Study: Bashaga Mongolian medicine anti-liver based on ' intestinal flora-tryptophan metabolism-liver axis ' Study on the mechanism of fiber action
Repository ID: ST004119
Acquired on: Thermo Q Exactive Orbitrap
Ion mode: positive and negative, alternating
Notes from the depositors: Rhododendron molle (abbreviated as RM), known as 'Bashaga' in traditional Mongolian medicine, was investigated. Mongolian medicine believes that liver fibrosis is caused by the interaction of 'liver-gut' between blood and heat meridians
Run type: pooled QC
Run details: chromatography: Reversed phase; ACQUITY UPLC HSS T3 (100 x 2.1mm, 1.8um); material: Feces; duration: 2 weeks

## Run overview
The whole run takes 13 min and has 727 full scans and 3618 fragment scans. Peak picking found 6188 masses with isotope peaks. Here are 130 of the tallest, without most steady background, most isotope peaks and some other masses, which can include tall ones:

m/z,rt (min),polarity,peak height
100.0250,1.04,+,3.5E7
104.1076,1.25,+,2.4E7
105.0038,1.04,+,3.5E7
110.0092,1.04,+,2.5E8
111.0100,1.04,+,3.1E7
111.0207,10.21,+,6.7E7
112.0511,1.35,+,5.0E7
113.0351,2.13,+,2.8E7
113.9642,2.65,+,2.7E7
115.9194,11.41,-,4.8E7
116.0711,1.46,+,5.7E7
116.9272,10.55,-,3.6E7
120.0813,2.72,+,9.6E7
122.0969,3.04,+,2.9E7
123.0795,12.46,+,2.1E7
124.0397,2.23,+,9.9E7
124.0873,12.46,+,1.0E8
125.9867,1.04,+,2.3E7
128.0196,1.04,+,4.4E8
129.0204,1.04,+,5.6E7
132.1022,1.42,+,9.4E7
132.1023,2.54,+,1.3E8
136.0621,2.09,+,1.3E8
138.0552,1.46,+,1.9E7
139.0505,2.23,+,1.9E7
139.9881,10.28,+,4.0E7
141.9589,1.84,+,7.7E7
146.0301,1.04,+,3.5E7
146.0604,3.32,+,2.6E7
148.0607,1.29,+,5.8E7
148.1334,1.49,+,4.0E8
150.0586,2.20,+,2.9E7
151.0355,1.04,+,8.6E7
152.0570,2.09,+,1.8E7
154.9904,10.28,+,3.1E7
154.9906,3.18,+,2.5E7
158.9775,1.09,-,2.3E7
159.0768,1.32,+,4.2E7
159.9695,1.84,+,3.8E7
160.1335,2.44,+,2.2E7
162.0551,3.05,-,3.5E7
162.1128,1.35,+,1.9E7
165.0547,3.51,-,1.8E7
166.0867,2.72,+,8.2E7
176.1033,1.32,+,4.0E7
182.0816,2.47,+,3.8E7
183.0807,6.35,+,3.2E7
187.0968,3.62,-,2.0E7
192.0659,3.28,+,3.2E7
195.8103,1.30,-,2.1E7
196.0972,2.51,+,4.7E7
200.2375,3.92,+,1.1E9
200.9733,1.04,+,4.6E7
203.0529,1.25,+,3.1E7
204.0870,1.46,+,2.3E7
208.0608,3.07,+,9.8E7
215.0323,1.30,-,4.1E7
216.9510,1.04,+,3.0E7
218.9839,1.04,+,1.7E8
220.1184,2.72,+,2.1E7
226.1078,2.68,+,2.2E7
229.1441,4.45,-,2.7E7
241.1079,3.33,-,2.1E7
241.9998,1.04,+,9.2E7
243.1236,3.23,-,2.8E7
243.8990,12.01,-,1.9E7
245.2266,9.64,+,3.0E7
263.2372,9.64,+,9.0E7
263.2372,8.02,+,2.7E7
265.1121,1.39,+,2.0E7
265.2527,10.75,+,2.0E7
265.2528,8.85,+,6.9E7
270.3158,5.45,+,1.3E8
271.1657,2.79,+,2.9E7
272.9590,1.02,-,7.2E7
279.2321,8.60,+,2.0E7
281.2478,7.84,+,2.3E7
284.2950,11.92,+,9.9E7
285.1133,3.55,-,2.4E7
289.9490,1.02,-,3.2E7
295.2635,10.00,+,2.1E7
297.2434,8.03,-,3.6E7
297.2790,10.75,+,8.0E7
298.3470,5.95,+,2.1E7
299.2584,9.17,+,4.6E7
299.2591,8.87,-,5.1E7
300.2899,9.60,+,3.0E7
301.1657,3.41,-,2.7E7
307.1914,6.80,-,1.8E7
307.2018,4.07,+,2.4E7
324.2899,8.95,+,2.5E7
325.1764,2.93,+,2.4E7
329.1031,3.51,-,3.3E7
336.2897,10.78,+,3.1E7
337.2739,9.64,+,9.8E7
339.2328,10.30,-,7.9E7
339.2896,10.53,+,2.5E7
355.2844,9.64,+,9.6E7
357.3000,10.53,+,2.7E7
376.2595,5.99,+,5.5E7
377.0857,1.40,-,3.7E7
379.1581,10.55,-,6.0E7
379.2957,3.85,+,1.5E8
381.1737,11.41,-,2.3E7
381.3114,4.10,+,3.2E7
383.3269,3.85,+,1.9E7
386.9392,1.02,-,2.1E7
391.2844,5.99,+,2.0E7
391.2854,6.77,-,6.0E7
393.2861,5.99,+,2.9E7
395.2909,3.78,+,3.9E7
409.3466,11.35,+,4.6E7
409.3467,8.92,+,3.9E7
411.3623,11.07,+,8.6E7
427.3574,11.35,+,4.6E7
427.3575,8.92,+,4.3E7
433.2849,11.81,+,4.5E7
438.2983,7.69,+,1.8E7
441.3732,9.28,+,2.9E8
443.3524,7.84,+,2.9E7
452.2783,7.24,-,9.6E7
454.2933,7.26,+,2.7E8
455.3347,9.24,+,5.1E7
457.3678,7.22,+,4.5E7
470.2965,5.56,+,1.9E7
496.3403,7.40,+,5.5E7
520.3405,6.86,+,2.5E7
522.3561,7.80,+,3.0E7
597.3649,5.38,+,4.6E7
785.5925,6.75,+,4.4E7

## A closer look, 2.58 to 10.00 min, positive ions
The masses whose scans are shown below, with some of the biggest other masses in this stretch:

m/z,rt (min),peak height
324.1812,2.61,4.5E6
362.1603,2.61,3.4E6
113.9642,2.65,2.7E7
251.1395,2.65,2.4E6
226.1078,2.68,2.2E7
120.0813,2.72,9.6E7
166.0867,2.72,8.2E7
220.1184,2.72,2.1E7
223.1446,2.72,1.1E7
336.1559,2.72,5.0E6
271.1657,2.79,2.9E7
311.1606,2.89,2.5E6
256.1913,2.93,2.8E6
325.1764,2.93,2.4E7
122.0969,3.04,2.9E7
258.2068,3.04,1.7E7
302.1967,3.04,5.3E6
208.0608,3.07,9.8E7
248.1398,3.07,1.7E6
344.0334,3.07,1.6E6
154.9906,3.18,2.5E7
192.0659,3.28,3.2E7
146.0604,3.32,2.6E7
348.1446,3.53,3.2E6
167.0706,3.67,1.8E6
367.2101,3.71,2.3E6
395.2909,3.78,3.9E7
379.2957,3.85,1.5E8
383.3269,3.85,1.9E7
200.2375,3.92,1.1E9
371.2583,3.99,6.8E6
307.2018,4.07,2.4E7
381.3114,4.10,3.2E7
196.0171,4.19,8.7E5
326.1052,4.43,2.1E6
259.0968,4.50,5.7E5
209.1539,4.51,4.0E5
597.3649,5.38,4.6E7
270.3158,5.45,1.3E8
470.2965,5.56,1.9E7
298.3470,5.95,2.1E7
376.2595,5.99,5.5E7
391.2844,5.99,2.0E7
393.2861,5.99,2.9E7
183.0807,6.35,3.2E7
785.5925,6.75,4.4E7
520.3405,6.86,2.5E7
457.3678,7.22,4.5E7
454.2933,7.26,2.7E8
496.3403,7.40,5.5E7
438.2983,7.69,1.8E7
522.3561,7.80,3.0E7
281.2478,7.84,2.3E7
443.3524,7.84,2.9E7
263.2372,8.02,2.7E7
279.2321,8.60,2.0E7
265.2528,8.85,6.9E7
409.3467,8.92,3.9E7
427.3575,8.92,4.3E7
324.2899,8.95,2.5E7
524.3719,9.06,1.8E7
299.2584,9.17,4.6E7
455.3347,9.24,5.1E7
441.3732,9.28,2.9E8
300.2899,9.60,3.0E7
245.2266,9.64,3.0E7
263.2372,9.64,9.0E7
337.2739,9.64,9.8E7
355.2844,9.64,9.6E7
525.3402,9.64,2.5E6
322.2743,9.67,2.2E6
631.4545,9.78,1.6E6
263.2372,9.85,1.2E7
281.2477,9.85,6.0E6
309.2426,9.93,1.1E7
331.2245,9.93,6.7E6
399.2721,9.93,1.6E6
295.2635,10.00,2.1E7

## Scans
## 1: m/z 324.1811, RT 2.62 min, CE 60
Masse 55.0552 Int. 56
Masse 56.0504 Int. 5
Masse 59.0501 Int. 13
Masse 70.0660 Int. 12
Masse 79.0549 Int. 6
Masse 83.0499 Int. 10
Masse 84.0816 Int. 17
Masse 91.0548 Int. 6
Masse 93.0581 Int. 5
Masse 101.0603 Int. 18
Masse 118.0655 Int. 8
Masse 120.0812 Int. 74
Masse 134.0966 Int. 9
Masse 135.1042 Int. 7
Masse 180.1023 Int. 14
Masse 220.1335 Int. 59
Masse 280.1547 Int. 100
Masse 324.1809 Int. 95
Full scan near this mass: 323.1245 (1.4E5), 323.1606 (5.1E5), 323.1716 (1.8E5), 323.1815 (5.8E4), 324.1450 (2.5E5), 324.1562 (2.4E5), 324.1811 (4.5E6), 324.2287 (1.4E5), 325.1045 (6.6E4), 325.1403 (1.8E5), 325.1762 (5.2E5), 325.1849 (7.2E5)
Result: Ion formula C17H26NO5+; adduct and structure open.
Peak formulas, by exact mass:
m/z 324.1809 precursor
m/z 220.1335 C13H18NO2+
m/z 180.1023 C10H14NO2+
m/z 134.0966 C9H12N+
m/z 120.0812 C8H10N+
m/z 118.0655 C8H8N+
m/z 101.0603 C5H9O2+
m/z 91.0548 C7H7+
m/z 84.0816 C5H10N+
m/z 83.0499 C5H7O+
m/z 79.0549 C6H7+
m/z 70.0660 C4H8N+
m/z 59.0501 C3H7O+
m/z 56.0504 C3H6N+
m/z 55.0552 C4H7+

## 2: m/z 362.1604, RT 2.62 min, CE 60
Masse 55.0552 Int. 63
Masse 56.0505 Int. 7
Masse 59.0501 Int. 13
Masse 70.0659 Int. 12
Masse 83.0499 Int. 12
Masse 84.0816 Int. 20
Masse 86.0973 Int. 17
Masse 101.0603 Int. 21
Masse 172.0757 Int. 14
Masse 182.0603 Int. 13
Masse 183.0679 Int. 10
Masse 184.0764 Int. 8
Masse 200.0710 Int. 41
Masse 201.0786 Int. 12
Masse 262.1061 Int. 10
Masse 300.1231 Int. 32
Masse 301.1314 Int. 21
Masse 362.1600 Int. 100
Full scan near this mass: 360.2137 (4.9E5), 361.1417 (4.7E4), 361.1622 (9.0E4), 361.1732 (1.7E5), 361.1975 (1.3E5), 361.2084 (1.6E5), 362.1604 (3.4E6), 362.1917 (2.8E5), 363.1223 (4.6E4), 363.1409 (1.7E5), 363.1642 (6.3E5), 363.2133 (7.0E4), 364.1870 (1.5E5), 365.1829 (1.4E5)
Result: By mass alone: 101.0603 C5H9O2+, 86.0973 C5H12N+, 84.0816 C5H10N+, 83.0499 C5H7O+, 70.0659 C4H8N+.

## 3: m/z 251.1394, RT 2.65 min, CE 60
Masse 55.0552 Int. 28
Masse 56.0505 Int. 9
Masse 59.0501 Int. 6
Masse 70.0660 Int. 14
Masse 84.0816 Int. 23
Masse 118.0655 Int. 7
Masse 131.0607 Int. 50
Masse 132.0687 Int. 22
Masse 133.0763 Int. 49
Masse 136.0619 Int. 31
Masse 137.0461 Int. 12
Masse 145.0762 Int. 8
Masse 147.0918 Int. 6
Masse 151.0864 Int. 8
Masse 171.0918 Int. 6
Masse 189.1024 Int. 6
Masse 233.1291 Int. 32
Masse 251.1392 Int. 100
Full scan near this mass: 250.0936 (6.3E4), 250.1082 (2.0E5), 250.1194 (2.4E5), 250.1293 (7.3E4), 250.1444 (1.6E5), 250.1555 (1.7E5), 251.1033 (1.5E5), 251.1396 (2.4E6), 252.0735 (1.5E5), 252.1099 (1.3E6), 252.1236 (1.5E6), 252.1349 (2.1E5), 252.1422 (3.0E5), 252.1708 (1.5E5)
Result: Best ion formula, uncertain: C13H19N2O3+. This ion alone may not settle the call.
Peak formulas, by exact mass:
m/z 251.1392 precursor
m/z 233.1291 C13H17N2O2+ (loss of H2O)
m/z 189.1024 C11H13N2O+ (loss of C2H6O2)
m/z 171.0918 C11H11N2+
m/z 147.0918 C9H11N2+
m/z 145.0762 C9H9N2+
m/z 133.0763 C8H9N2+
m/z 132.0687 C8H8N2+•
m/z 131.0607 C8H7N2+
m/z 118.0655 C8H8N+
m/z 84.0816 C5H10N+
m/z 70.0660 C4H8N+
m/z 59.0501 C3H7O+
m/z 56.0505 C3H6N+
m/z 55.0552 C4H7+

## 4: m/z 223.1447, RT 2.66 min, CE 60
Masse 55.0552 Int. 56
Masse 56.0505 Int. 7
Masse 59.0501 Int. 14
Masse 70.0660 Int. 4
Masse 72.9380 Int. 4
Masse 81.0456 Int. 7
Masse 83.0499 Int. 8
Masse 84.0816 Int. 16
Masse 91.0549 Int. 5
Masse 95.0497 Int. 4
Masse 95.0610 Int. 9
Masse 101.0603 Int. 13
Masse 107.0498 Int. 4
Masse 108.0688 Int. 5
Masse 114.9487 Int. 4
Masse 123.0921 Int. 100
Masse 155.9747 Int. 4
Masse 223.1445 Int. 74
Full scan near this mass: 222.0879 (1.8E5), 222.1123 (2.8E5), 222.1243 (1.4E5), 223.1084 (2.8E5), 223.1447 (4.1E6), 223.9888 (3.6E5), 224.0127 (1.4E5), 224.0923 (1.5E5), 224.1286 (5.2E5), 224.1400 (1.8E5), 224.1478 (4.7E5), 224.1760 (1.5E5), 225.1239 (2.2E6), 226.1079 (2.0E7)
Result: Best ion formula, uncertain: C12H19N2O2+.
Peak formulas, by exact mass:
m/z 223.1445 precursor
m/z 123.0921 C7H11N2+
m/z 101.0603 C5H9O2+
m/z 95.0610 C5H7N2+
m/z 91.0549 C7H7+
m/z 84.0816 C5H10N+
m/z 83.0499 C5H7O+
m/z 81.0456 C4H5N2+
m/z 70.0660 C4H8N+
m/z 59.0501 C3H7O+
m/z 56.0505 C3H6N+
m/z 55.0552 C4H7+

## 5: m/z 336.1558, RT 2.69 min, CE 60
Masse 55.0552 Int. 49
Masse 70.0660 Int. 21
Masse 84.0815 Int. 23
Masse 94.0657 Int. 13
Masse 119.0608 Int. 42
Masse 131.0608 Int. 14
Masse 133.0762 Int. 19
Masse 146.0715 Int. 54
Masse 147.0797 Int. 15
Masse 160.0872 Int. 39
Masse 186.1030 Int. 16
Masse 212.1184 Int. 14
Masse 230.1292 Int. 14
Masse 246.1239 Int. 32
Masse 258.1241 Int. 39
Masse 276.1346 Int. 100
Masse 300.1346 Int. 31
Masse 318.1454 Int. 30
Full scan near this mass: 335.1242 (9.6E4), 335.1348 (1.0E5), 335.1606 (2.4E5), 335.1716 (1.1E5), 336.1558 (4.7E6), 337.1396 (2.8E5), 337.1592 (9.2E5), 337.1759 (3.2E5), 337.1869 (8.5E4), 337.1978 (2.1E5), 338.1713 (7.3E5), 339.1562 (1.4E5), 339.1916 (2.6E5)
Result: Mass differences fit C8H13NO5 to 133.0762. By mass alone: 133.0762 C8H9N2+, 131.0608 C8H7N2+, 119.0608 C7H7N2+, 94.0657 C6H8N+, 84.0815 C5H10N+, 70.0660 C4H8N+.

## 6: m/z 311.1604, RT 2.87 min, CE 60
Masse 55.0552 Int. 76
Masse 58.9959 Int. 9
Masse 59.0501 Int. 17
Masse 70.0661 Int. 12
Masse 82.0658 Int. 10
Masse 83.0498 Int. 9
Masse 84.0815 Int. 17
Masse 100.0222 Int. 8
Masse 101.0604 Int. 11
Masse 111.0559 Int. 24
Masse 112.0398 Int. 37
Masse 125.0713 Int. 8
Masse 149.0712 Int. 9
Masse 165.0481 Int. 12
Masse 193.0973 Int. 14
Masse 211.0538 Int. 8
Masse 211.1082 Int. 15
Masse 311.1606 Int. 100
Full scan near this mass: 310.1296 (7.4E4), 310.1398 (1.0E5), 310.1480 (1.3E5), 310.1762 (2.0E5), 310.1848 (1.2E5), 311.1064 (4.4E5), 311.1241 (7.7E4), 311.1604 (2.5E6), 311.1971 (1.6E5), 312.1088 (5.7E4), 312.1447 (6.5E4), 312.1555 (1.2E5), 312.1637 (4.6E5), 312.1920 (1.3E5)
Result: Ion C15H23N2O5+, likely [M+H]+ of C15H22N2O5; structure open.
Possible structures for C15H22N2O5 [M+H]+ (probability):
5-[[3-(4-carboxybutoxy)-2-pyridinyl]amino]pentanoic acid, O=C(O)CCCCNc1ncccc1OCCCCC(=O)O 33%
O=C(O)CCCCN(CCCCC(=O)O)c1ncccc1O (in silico) 4%
something else 63%
Peak formulas, by exact mass:
m/z 311.1606 precursor
m/z 211.1082 C10H15N2O3+
m/z 193.0973 C10H13N2O2+
m/z 149.0712 C8H9N2O+
m/z 125.0713 C6H9N2O+
m/z 112.0398 C5H6NO2+
m/z 111.0559 C5H7N2O+
m/z 101.0604 C5H9O2+
m/z 84.0815 C5H10N+
m/z 83.0498 C5H7O+
m/z 82.0658 C5H8N+
m/z 70.0661 C4H8N+
m/z 59.0501 C3H7O+
m/z 55.0552 C4H7+

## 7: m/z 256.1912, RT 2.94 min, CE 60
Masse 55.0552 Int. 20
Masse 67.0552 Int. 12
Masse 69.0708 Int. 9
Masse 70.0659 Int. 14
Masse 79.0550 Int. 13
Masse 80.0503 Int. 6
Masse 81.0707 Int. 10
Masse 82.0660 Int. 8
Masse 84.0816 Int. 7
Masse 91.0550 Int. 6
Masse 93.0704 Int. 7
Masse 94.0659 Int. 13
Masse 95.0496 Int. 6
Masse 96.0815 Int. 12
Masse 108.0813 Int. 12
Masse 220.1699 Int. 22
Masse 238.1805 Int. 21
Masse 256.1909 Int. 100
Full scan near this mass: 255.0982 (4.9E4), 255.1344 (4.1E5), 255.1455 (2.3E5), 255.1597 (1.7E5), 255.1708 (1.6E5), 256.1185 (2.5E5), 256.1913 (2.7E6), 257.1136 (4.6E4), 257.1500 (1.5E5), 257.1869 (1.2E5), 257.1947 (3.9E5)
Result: Ion C14H26NO3+, likely [M+H]+ of C14H25NO3; structure open.
Peak formulas, by exact mass:
m/z 256.1909 precursor
m/z 220.1699 C14H22NO+ (loss of 2 H2O)
m/z 108.0813 C7H10N+
m/z 96.0815 C6H10N+
m/z 95.0496 C6H7O+
m/z 94.0659 C6H8N+
m/z 93.0704 C7H9+
m/z 91.0550 C7H7+
m/z 84.0816 C5H10N+
m/z 82.0660 C5H8N+
m/z 81.0707 C6H9+
m/z 80.0503 C5H6N+
m/z 79.0550 C6H7+
m/z 70.0659 C4H8N+
m/z 69.0708 C5H9+
m/z 67.0552 C5H7+
m/z 55.0552 C4H7+

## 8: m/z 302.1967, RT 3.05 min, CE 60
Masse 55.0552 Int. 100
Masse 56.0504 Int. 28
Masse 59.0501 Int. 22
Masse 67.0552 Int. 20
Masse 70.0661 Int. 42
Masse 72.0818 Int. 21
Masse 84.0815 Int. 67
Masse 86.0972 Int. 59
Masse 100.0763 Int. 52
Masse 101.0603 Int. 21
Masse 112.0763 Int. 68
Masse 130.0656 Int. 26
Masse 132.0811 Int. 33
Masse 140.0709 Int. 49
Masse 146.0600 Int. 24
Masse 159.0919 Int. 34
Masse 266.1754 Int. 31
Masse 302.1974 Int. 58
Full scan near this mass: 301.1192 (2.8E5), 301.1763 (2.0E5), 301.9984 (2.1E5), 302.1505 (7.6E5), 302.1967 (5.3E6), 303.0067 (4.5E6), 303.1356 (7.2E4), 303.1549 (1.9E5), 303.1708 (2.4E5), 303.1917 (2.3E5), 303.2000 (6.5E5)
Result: Ion C15H28NO5+, likely [M+H]+ of C15H27NO5; structure open.
Peak formulas, by exact mass:
m/z 302.1974 precursor
m/z 146.0600 C9H8NO+
m/z 140.0709 C7H10NO2+
m/z 132.0811 C9H10N+
m/z 130.0656 C9H8N+
m/z 112.0763 C6H10NO+
m/z 101.0603 C5H9O2+
m/z 100.0763 C5H10NO+
m/z 86.0972 C5H12N+
m/z 84.0815 C5H10N+
m/z 72.0818 C4H10N+
m/z 70.0661 C4H8N+
m/z 67.0552 C5H7+
m/z 59.0501 C3H7O+
m/z 56.0504 C3H6N+
m/z 55.0552 C4H7+

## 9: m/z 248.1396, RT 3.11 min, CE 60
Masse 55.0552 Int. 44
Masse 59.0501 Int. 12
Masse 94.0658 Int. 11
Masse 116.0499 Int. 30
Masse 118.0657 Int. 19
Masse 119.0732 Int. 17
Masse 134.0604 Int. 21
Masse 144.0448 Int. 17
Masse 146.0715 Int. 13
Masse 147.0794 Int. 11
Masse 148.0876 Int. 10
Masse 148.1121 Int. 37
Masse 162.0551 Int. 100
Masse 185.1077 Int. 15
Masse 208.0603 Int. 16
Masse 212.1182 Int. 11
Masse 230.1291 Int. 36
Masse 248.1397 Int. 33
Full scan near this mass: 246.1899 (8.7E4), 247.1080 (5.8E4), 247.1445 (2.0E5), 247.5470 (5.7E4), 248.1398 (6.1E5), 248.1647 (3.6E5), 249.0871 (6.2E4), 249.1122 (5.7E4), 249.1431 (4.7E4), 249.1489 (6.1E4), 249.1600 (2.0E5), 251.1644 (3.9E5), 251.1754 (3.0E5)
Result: Tentatively Tetrahydroharman-3-carboxylic acid, CC1NC(C(=O)O)Cc2c1[nH]c1ccccc21 or a related isomer (C13H14N2O2, [M+NH4]+). This ion alone may not settle the call.
Peak formulas, by exact mass:
m/z 248.1397 precursor
m/z 185.1077 C12H13N2+ (loss of CH5NO2)
m/z 162.0551 C9H8NO2+ (loss of C4H10N2)
m/z 148.1121 C10H14N+
m/z 148.0876 C8H10N3+
m/z 147.0794 C8H9N3+•
m/z 146.0715 C8H8N3+
m/z 144.0448 C9H6NO+
m/z 134.0604 C8H8NO+
m/z 119.0732 C8H9N+•
m/z 118.0657 C8H8N+
m/z 116.0499 C8H6N+
m/z 94.0658 C6H8N+
m/z 59.0501 C3H7O+
m/z 55.0552 C4H7+

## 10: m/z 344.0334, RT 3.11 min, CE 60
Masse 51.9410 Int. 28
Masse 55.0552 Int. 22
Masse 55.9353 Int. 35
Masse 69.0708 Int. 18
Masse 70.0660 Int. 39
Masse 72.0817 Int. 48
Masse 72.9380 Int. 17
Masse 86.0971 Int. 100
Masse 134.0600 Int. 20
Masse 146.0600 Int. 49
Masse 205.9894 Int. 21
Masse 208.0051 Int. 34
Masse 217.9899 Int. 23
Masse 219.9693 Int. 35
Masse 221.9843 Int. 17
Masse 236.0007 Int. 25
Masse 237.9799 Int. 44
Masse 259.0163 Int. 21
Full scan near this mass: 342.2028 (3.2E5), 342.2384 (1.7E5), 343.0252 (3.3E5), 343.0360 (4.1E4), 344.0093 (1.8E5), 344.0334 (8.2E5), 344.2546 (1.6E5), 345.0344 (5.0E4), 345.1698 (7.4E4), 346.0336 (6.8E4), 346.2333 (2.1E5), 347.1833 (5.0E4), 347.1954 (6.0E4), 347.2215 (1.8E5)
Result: By mass alone: 86.0971 C5H12N+, 72.0817 C4H10N+, 70.0660 C4H8N+, 69.0708 C5H9+.

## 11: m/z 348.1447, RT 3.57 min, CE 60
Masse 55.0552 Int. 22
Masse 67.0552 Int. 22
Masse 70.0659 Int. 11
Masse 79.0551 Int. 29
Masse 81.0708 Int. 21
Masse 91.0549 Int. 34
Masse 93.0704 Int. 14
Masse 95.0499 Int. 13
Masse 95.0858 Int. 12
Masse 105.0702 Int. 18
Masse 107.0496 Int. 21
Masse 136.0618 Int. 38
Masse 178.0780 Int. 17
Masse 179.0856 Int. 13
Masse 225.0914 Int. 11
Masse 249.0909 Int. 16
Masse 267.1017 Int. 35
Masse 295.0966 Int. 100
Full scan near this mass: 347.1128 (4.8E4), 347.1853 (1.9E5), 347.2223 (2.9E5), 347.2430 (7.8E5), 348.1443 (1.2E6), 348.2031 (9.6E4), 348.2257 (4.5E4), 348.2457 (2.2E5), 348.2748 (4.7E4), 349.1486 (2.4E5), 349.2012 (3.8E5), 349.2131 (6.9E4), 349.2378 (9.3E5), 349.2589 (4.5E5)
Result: Ion formula C18H22NO6+; adduct and structure open.
Peak formulas, by exact mass:
m/z 225.0914 C15H13O2+
m/z 179.0856 C14H11+
m/z 178.0780 C14H10+•
m/z 107.0496 C7H7O+
m/z 105.0702 C8H9+
m/z 95.0858 C7H11+
m/z 95.0499 C6H7O+
m/z 93.0704 C7H9+
m/z 91.0549 C7H7+
m/z 81.0708 C6H9+
m/z 79.0551 C6H7+
m/z 67.0552 C5H7+
m/z 55.0552 C4H7+

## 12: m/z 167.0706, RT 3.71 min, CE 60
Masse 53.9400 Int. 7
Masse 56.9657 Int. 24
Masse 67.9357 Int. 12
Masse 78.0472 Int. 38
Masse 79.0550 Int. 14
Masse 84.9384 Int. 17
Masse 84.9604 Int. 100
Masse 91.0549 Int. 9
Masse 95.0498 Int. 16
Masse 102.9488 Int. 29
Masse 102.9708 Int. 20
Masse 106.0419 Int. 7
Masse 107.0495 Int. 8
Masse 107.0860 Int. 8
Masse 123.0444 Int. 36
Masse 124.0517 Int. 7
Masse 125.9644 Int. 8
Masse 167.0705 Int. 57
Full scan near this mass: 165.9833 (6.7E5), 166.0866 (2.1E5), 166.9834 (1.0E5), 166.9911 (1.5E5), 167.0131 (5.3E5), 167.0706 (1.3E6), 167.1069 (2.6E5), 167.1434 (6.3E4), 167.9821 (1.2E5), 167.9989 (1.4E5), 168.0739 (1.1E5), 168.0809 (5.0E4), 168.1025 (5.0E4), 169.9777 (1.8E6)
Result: Best ion formula, uncertain: C9H11O3+. This ion alone may not settle the call. Some main peaks are unassigned, so the spectrum may be mixed.

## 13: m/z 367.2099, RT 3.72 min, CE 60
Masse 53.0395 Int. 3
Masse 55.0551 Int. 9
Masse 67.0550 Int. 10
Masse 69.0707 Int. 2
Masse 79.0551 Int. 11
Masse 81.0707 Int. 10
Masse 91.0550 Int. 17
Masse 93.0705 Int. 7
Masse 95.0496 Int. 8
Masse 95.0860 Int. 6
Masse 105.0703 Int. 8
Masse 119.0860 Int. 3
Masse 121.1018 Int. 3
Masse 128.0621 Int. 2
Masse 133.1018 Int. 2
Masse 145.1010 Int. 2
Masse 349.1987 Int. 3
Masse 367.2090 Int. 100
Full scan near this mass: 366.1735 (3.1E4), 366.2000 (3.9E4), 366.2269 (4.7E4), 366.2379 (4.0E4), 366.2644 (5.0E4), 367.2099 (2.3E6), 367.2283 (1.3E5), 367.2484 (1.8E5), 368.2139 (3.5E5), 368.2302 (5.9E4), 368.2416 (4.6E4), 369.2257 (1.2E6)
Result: By mass alone: 133.1018 C10H13+, 121.1018 C9H13+, 119.0860 C9H11+, 105.0703 C8H9+, 95.0860 C7H11+, 95.0496 C6H7O+, 93.0705 C7H9+, 91.0550 C7H7+, 81.0707 C6H9+, 79.0551 C6H7+, 69.0707 C5H9+, 67.0550 C5H7+. Ranked ion formulas (unconfirmed): C18H32NaO6+, score 0.32.

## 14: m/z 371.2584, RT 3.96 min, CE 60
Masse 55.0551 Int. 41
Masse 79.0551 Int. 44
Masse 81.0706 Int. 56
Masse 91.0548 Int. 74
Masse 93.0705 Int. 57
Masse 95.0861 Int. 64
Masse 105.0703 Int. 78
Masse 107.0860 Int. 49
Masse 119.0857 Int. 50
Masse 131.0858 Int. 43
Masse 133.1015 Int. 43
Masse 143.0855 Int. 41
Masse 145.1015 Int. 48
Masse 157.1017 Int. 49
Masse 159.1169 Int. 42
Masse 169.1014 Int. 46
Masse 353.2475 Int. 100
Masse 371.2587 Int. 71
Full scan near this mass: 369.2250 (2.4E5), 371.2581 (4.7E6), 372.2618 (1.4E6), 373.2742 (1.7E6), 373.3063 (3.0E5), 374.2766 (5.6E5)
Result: Ion formula C24H35O3+; adduct and structure open.
Peak formulas, by exact mass:
m/z 371.2587 precursor
m/z 169.1014 C13H13+
m/z 159.1169 C12H15+
m/z 157.1017 C12H13+
m/z 145.1015 C11H13+
m/z 143.0855 C11H11+
m/z 133.1015 C10H13+
m/z 131.0858 C10H11+
m/z 119.0857 C9H11+
m/z 107.0860 C8H11+
m/z 105.0703 C8H9+
m/z 95.0861 C7H11+
m/z 93.0705 C7H9+
m/z 91.0548 C7H7+
m/z 81.0706 C6H9+
m/z 79.0551 C6H7+
m/z 55.0551 C4H7+

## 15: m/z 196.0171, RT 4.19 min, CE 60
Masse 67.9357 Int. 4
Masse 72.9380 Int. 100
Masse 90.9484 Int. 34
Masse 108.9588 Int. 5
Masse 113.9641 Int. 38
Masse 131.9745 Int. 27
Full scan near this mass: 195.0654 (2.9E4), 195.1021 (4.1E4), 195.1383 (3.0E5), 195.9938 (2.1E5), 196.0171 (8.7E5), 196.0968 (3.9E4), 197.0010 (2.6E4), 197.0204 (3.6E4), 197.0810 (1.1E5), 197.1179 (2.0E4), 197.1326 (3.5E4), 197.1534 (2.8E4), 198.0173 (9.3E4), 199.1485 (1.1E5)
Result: Likely inorganic or metal-containing ion.

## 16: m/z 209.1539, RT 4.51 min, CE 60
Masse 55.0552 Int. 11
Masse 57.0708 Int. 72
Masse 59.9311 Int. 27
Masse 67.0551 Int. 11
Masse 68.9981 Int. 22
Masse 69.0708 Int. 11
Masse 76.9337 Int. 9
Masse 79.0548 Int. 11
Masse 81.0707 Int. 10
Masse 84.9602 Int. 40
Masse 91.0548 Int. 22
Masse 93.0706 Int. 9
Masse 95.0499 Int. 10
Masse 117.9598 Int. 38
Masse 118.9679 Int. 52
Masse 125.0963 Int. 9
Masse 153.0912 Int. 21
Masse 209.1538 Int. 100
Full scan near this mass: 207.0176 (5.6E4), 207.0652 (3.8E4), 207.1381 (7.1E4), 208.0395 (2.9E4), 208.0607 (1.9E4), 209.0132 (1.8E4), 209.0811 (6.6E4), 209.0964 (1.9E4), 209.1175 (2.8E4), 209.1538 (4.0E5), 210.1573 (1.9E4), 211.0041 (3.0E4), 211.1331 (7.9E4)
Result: Best ion formula, uncertain: C13H21O2+.
Peak formulas, by exact mass:
m/z 209.1538 precursor
m/z 153.0912 C9H13O2+ (loss of C4H8)
m/z 125.0963 C8H13O+ (loss of C5H8O)
m/z 95.0499 C6H7O+
m/z 93.0706 C7H9+
m/z 91.0548 C7H7+
m/z 81.0707 C6H9+
m/z 79.0548 C6H7+
m/z 69.0708 C5H9+
m/z 68.9981 C3HO2+
m/z 67.0551 C5H7+
m/z 57.0708 C4H9+
m/z 55.0552 C4H7+

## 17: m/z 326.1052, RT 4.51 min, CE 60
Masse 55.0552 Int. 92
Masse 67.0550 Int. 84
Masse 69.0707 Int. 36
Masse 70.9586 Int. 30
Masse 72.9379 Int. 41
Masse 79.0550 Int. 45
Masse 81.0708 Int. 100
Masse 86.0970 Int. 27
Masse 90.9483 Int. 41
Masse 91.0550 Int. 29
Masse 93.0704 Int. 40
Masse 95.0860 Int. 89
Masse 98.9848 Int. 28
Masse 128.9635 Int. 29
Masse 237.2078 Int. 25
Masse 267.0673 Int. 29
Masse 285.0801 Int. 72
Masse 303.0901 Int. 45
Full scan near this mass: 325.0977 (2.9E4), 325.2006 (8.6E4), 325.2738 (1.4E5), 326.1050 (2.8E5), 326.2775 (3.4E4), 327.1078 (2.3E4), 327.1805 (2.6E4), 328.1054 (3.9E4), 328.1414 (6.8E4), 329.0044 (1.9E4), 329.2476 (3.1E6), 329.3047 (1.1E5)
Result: By mass alone: 95.0860 C7H11+, 93.0704 C7H9+, 91.0550 C7H7+, 86.0970 C5H12N+, 81.0708 C6H9+, 79.0550 C6H7+, 69.0707 C5H9+, 67.0550 C5H7+.

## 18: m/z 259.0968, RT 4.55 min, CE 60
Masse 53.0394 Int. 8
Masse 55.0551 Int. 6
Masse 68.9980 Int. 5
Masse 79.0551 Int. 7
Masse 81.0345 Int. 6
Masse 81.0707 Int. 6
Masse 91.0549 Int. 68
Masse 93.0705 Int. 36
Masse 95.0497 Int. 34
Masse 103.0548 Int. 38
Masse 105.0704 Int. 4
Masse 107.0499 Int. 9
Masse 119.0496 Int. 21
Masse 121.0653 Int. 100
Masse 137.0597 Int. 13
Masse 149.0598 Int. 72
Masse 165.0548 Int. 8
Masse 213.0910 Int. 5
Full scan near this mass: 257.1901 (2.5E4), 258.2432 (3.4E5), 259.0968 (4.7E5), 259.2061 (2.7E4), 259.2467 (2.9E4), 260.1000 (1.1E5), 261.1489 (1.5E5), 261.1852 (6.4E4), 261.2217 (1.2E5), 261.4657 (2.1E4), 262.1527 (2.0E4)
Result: Best ion formula, uncertain: C15H15O4+. This spectrum alone may not be enough to confirm it.
Peak formulas, by exact mass:
m/z 165.0548 C9H9O3+ (loss of C6H6O)
m/z 149.0598 C9H9O2+
m/z 137.0597 C8H9O2+
m/z 121.0653 C8H9O+
m/z 119.0496 C8H7O+
m/z 107.0499 C7H7O+
m/z 105.0704 C8H9+
m/z 103.0548 C8H7+
m/z 95.0497 C6H7O+
m/z 93.0705 C7H9+
m/z 91.0549 C7H7+
m/z 81.0707 C6H9+
m/z 81.0345 C5H5O+
m/z 79.0551 C6H7+
m/z 68.9980 C3HO2+
m/z 55.0551 C4H7+
m/z 53.0394 C4H5+

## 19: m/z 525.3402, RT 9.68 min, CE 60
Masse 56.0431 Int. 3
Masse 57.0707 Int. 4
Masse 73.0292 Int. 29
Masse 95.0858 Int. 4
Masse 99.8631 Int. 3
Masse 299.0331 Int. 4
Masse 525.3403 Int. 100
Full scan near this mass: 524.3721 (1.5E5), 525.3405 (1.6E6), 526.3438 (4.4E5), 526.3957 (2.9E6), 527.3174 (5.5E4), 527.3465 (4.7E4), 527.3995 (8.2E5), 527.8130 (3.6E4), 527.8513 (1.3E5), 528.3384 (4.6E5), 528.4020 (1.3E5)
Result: By mass alone: 95.0858 C7H11+, 73.0292 C3H5O2+, 57.0707 C4H9+. Ranked ion formulas (unconfirmed): C27H50NaO8+, score 0.45.

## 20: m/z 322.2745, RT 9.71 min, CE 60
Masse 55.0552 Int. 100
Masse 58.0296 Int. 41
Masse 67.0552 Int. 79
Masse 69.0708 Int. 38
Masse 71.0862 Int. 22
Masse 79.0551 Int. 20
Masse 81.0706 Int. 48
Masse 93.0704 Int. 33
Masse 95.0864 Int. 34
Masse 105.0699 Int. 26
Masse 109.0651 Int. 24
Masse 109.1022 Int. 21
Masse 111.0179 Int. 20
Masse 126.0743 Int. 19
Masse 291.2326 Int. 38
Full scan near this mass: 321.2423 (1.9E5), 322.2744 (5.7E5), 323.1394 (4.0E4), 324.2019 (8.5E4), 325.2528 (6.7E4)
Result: Ion C20H36NO2+, likely [M+H]+ of C20H35NO2; structure open.
Possible structures for C20H35NO2 [M+H]+ (probability):
CCCCCc1cc(C)c(CCCCCCCCC(=O)NC)o1 (in silico) 11%
something else 89%
Peak formulas, by exact mass:
m/z 291.2326 C19H31O2+ (loss of CH5N)
m/z 109.1022 C8H13+
m/z 109.0651 C7H9O+
m/z 105.0699 C8H9+
m/z 95.0864 C7H11+
m/z 93.0704 C7H9+
m/z 81.0706 C6H9+
m/z 79.0551 C6H7+
m/z 71.0862 C5H11+
m/z 69.0708 C5H9+
m/z 67.0552 C5H7+
m/z 58.0296 C2H4NO+
m/z 55.0552 C4H7+

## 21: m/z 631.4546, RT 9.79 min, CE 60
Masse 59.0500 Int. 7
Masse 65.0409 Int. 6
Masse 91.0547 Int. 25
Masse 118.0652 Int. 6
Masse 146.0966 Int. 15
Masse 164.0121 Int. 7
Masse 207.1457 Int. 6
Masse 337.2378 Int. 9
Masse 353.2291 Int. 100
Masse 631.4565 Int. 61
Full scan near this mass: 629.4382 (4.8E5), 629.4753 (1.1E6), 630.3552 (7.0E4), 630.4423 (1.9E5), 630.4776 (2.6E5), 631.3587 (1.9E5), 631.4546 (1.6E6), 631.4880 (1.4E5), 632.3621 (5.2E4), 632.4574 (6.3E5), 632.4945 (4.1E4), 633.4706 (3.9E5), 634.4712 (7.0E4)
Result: By mass alone: 91.0547 C7H7+, 59.0500 C3H7O+.

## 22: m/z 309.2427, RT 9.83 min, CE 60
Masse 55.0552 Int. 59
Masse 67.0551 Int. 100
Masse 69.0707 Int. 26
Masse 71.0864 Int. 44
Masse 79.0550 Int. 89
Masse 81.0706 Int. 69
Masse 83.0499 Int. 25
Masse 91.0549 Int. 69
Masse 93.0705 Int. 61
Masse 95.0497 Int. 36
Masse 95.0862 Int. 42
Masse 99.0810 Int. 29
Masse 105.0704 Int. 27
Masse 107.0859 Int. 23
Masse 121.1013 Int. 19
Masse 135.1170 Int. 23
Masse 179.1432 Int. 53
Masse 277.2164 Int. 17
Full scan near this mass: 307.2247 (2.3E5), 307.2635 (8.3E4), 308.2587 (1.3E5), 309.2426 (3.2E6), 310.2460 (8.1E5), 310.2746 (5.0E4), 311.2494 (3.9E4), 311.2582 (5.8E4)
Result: Tentatively the lipid FA 18:3;O methyl ester (C19H32O3, [M+H]+).
Peak formulas, by exact mass:
m/z 179.1432 C12H19O+
m/z 135.1170 C10H15+
m/z 121.1013 C9H13+
m/z 107.0859 C8H11+
m/z 105.0704 C8H9+
m/z 99.0810 C6H11O+
m/z 95.0862 C7H11+
m/z 95.0497 C6H7O+
m/z 93.0705 C7H9+
m/z 91.0549 C7H7+
m/z 83.0499 C5H7O+
m/z 81.0706 C6H9+
m/z 79.0550 C6H7+
m/z 71.0864 C5H11+
m/z 69.0707 C5H9+
m/z 67.0551 C5H7+
m/z 55.0552 C4H7+

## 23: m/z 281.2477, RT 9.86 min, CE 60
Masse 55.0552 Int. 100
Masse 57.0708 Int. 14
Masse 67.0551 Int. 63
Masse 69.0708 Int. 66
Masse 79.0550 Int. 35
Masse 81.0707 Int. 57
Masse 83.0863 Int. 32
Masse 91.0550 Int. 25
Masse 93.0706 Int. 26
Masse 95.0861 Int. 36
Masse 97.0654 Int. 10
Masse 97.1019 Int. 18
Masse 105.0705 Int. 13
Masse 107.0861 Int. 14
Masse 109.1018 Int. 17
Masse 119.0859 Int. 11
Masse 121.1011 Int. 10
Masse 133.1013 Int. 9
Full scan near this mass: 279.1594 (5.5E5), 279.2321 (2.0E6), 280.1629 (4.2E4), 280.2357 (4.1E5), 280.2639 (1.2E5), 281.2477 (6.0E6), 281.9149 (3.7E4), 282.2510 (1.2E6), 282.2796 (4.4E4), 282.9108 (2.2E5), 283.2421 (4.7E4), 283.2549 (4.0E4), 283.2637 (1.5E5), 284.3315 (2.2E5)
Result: Ion formula C18H33O2+; adduct and structure open.
Peak formulas, by exact mass:
m/z 133.1013 C10H13+
m/z 121.1011 C9H13+
m/z 119.0859 C9H11+
m/z 109.1018 C8H13+
m/z 107.0861 C8H11+
m/z 105.0705 C8H9+
m/z 97.1019 C7H13+
m/z 97.0654 C6H9O+
m/z 95.0861 C7H11+
m/z 93.0706 C7H9+
m/z 91.0550 C7H7+
m/z 83.0863 C6H11+
m/z 81.0707 C6H9+
m/z 79.0550 C6H7+
m/z 69.0708 C5H9+
m/z 67.0551 C5H7+
m/z 57.0708 C4H9+
m/z 55.0552 C4H7+

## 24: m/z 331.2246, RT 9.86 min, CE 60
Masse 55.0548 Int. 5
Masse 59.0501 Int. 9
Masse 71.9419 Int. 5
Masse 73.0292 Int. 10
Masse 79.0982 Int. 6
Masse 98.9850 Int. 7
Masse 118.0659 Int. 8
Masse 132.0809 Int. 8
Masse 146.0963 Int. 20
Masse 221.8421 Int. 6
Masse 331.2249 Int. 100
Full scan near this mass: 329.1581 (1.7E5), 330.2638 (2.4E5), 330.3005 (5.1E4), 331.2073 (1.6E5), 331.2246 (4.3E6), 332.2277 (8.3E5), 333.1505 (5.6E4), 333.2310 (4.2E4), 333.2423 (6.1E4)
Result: Comes out with scan 22, and together they fit one molecule, C19H32O3, as [M+H]+ there and [M+Na]+ here. So this ion is probably C19H32NaO3+.

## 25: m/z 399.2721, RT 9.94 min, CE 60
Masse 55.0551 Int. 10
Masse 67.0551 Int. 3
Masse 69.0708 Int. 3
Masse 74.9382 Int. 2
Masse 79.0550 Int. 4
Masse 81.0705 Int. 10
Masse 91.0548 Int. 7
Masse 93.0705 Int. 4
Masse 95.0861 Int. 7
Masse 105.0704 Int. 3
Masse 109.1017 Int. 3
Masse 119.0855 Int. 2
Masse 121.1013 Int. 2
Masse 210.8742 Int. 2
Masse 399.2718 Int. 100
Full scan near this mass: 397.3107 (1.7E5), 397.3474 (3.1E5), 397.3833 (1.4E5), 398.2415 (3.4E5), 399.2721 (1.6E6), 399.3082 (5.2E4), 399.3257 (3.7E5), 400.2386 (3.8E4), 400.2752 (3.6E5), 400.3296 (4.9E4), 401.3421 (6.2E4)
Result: Ion C20H40NaO6+, likely [M+Na]+ of C20H40O6; structure open. Likely class: Carboxylic acids and derivatives. This ion alone may not settle the call.
Peak formulas, by exact mass:
m/z 399.2718 precursor
m/z 121.1013 C9H13+
m/z 119.0855 C9H11+
m/z 109.1017 C8H13+
m/z 105.0704 C8H9+
m/z 95.0861 C7H11+
m/z 93.0705 C7H9+
m/z 91.0548 C7H7+
m/z 81.0705 C6H9+
m/z 79.0550 C6H7+
m/z 69.0708 C5H9+
m/z 67.0551 C5H7+
m/z 55.0551 C4H7+

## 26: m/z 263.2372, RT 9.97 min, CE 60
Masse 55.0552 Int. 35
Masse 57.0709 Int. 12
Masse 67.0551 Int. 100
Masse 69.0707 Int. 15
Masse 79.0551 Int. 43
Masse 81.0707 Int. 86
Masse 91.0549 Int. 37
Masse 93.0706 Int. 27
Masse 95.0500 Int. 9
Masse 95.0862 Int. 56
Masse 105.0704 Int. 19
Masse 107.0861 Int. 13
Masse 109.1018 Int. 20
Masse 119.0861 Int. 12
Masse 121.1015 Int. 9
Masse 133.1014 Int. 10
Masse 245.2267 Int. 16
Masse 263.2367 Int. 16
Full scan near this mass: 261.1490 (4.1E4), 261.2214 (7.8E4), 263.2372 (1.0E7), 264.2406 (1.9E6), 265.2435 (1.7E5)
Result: Ion formula C18H31O+; adduct and structure open.
Peak formulas, by exact mass:
m/z 263.2367 precursor
m/z 133.1014 C10H13+
m/z 121.1015 C9H13+
m/z 119.0861 C9H11+
m/z 109.1018 C8H13+
m/z 107.0861 C8H11+
m/z 105.0704 C8H9+
m/z 95.0862 C7H11+
m/z 95.0500 C6H7O+
m/z 93.0706 C7H9+
m/z 91.0549 C7H7+
m/z 81.0707 C6H9+
m/z 79.0551 C6H7+
m/z 69.0707 C5H9+
m/z 67.0551 C5H7+
m/z 57.0709 C4H9+
m/z 55.0552 C4H7+

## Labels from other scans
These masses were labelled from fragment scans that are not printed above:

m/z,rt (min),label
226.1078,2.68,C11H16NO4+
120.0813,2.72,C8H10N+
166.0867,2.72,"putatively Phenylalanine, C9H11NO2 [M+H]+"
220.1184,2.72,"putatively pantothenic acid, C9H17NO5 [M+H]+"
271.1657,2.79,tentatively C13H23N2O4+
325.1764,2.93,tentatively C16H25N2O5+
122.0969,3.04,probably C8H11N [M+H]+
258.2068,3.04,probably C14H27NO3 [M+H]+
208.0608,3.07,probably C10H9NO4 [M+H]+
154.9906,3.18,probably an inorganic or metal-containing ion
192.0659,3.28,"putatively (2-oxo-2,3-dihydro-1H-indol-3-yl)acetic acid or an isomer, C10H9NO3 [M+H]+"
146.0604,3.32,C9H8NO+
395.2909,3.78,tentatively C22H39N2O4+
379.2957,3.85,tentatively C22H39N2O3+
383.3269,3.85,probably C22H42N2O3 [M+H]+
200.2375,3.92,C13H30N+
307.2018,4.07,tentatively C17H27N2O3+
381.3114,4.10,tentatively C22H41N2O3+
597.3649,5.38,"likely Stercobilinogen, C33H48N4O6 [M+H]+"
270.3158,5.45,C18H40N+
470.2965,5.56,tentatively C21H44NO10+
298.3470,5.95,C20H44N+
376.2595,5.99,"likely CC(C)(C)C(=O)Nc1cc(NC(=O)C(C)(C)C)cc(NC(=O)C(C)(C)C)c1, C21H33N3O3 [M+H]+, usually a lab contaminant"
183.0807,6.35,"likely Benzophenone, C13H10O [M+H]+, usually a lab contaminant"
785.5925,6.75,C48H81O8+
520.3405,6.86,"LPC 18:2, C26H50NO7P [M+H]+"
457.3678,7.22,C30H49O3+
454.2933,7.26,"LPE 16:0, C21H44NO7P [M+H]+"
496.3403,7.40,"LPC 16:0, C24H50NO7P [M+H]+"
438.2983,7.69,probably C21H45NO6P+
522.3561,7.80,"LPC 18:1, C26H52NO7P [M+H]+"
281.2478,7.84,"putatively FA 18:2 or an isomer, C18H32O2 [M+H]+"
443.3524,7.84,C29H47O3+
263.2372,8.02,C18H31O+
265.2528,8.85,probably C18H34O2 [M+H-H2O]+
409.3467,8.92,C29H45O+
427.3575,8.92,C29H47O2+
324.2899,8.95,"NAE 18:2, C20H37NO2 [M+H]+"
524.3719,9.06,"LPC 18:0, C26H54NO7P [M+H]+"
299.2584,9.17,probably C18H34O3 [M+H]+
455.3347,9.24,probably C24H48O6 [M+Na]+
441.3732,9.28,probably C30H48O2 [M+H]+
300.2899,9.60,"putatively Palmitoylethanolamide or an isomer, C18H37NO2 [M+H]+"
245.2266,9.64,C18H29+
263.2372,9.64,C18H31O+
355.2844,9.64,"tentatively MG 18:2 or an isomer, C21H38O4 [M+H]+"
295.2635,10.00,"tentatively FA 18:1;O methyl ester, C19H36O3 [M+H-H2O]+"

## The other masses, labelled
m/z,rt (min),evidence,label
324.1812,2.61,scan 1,C17H26NO5+
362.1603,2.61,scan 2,unassigned
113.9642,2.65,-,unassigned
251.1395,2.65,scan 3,tentatively C13H19N2O3+
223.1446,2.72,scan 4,tentatively C12H19N2O2+
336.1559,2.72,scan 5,unassigned
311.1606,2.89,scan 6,probably C15H22N2O5 [M+H]+
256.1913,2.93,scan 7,probably C14H25NO3 [M+H]+
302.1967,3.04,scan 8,probably C15H27NO5 [M+H]+
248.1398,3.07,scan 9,"tentatively Tetrahydroharman-3-carboxylic acid or an isomer, C13H14N2O2 [M+NH4]+"
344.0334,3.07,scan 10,unassigned
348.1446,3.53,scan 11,C18H22NO6+
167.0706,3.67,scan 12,tentatively C9H11O3+ (the spectrum may be mixed)
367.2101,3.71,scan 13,unassigned
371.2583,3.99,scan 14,C24H35O3+
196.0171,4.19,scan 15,probably an inorganic or metal-containing ion
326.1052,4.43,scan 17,unassigned
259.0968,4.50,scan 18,tentatively C15H15O4+
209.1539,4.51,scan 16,tentatively C13H21O2+
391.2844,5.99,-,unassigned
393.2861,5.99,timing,"probably [M+NH4]+ of the molecule that gives 376.2595 (C21H33N3O3), usually a lab contaminant"
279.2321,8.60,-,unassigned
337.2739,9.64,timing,probably [M+H-H2O]+ of the molecule that gives 355.2844 (tentatively MG 18:2 or an isomer)
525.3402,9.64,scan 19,unassigned
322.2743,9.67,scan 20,probably C20H35NO2 [M+H]+
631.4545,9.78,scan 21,unassigned
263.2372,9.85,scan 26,C18H31O+
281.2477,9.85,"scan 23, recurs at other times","C18H33O2+ (perhaps background, or a peak's tail)"
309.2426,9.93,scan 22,"tentatively FA 18:3;O methyl ester, C19H32O3 [M+H]+"
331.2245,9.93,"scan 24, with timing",probably [M+Na]+ of the molecule that gives 309.2426 (tentatively FA 18:3;O methyl ester)
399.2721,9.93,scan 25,probably C20H40O6 [M+Na]+

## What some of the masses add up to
- At 5.99 min, 2 masses probably come from one molecule, likely CC(C)(C)C(=O)Nc1cc(NC(=O)C(C)(C)C)cc(NC(=O)C(C)(C)C)c1 (C21H33N3O3), usually a lab contaminant: 376.2595 [M+H]+ and 393.2861 [M+NH4]+.
- At 9.64 min, 2 masses probably come from one molecule, tentatively MG 18:2 or an isomer (C21H38O4): 355.2844 [M+H]+ and 337.2739 [M+H-H2O]+.
- At 9.93 min, 2 masses probably come from one molecule, tentatively FA 18:3;O methyl ester (C19H32O3): 309.2426 [M+H]+ and 331.2245 [M+Na]+.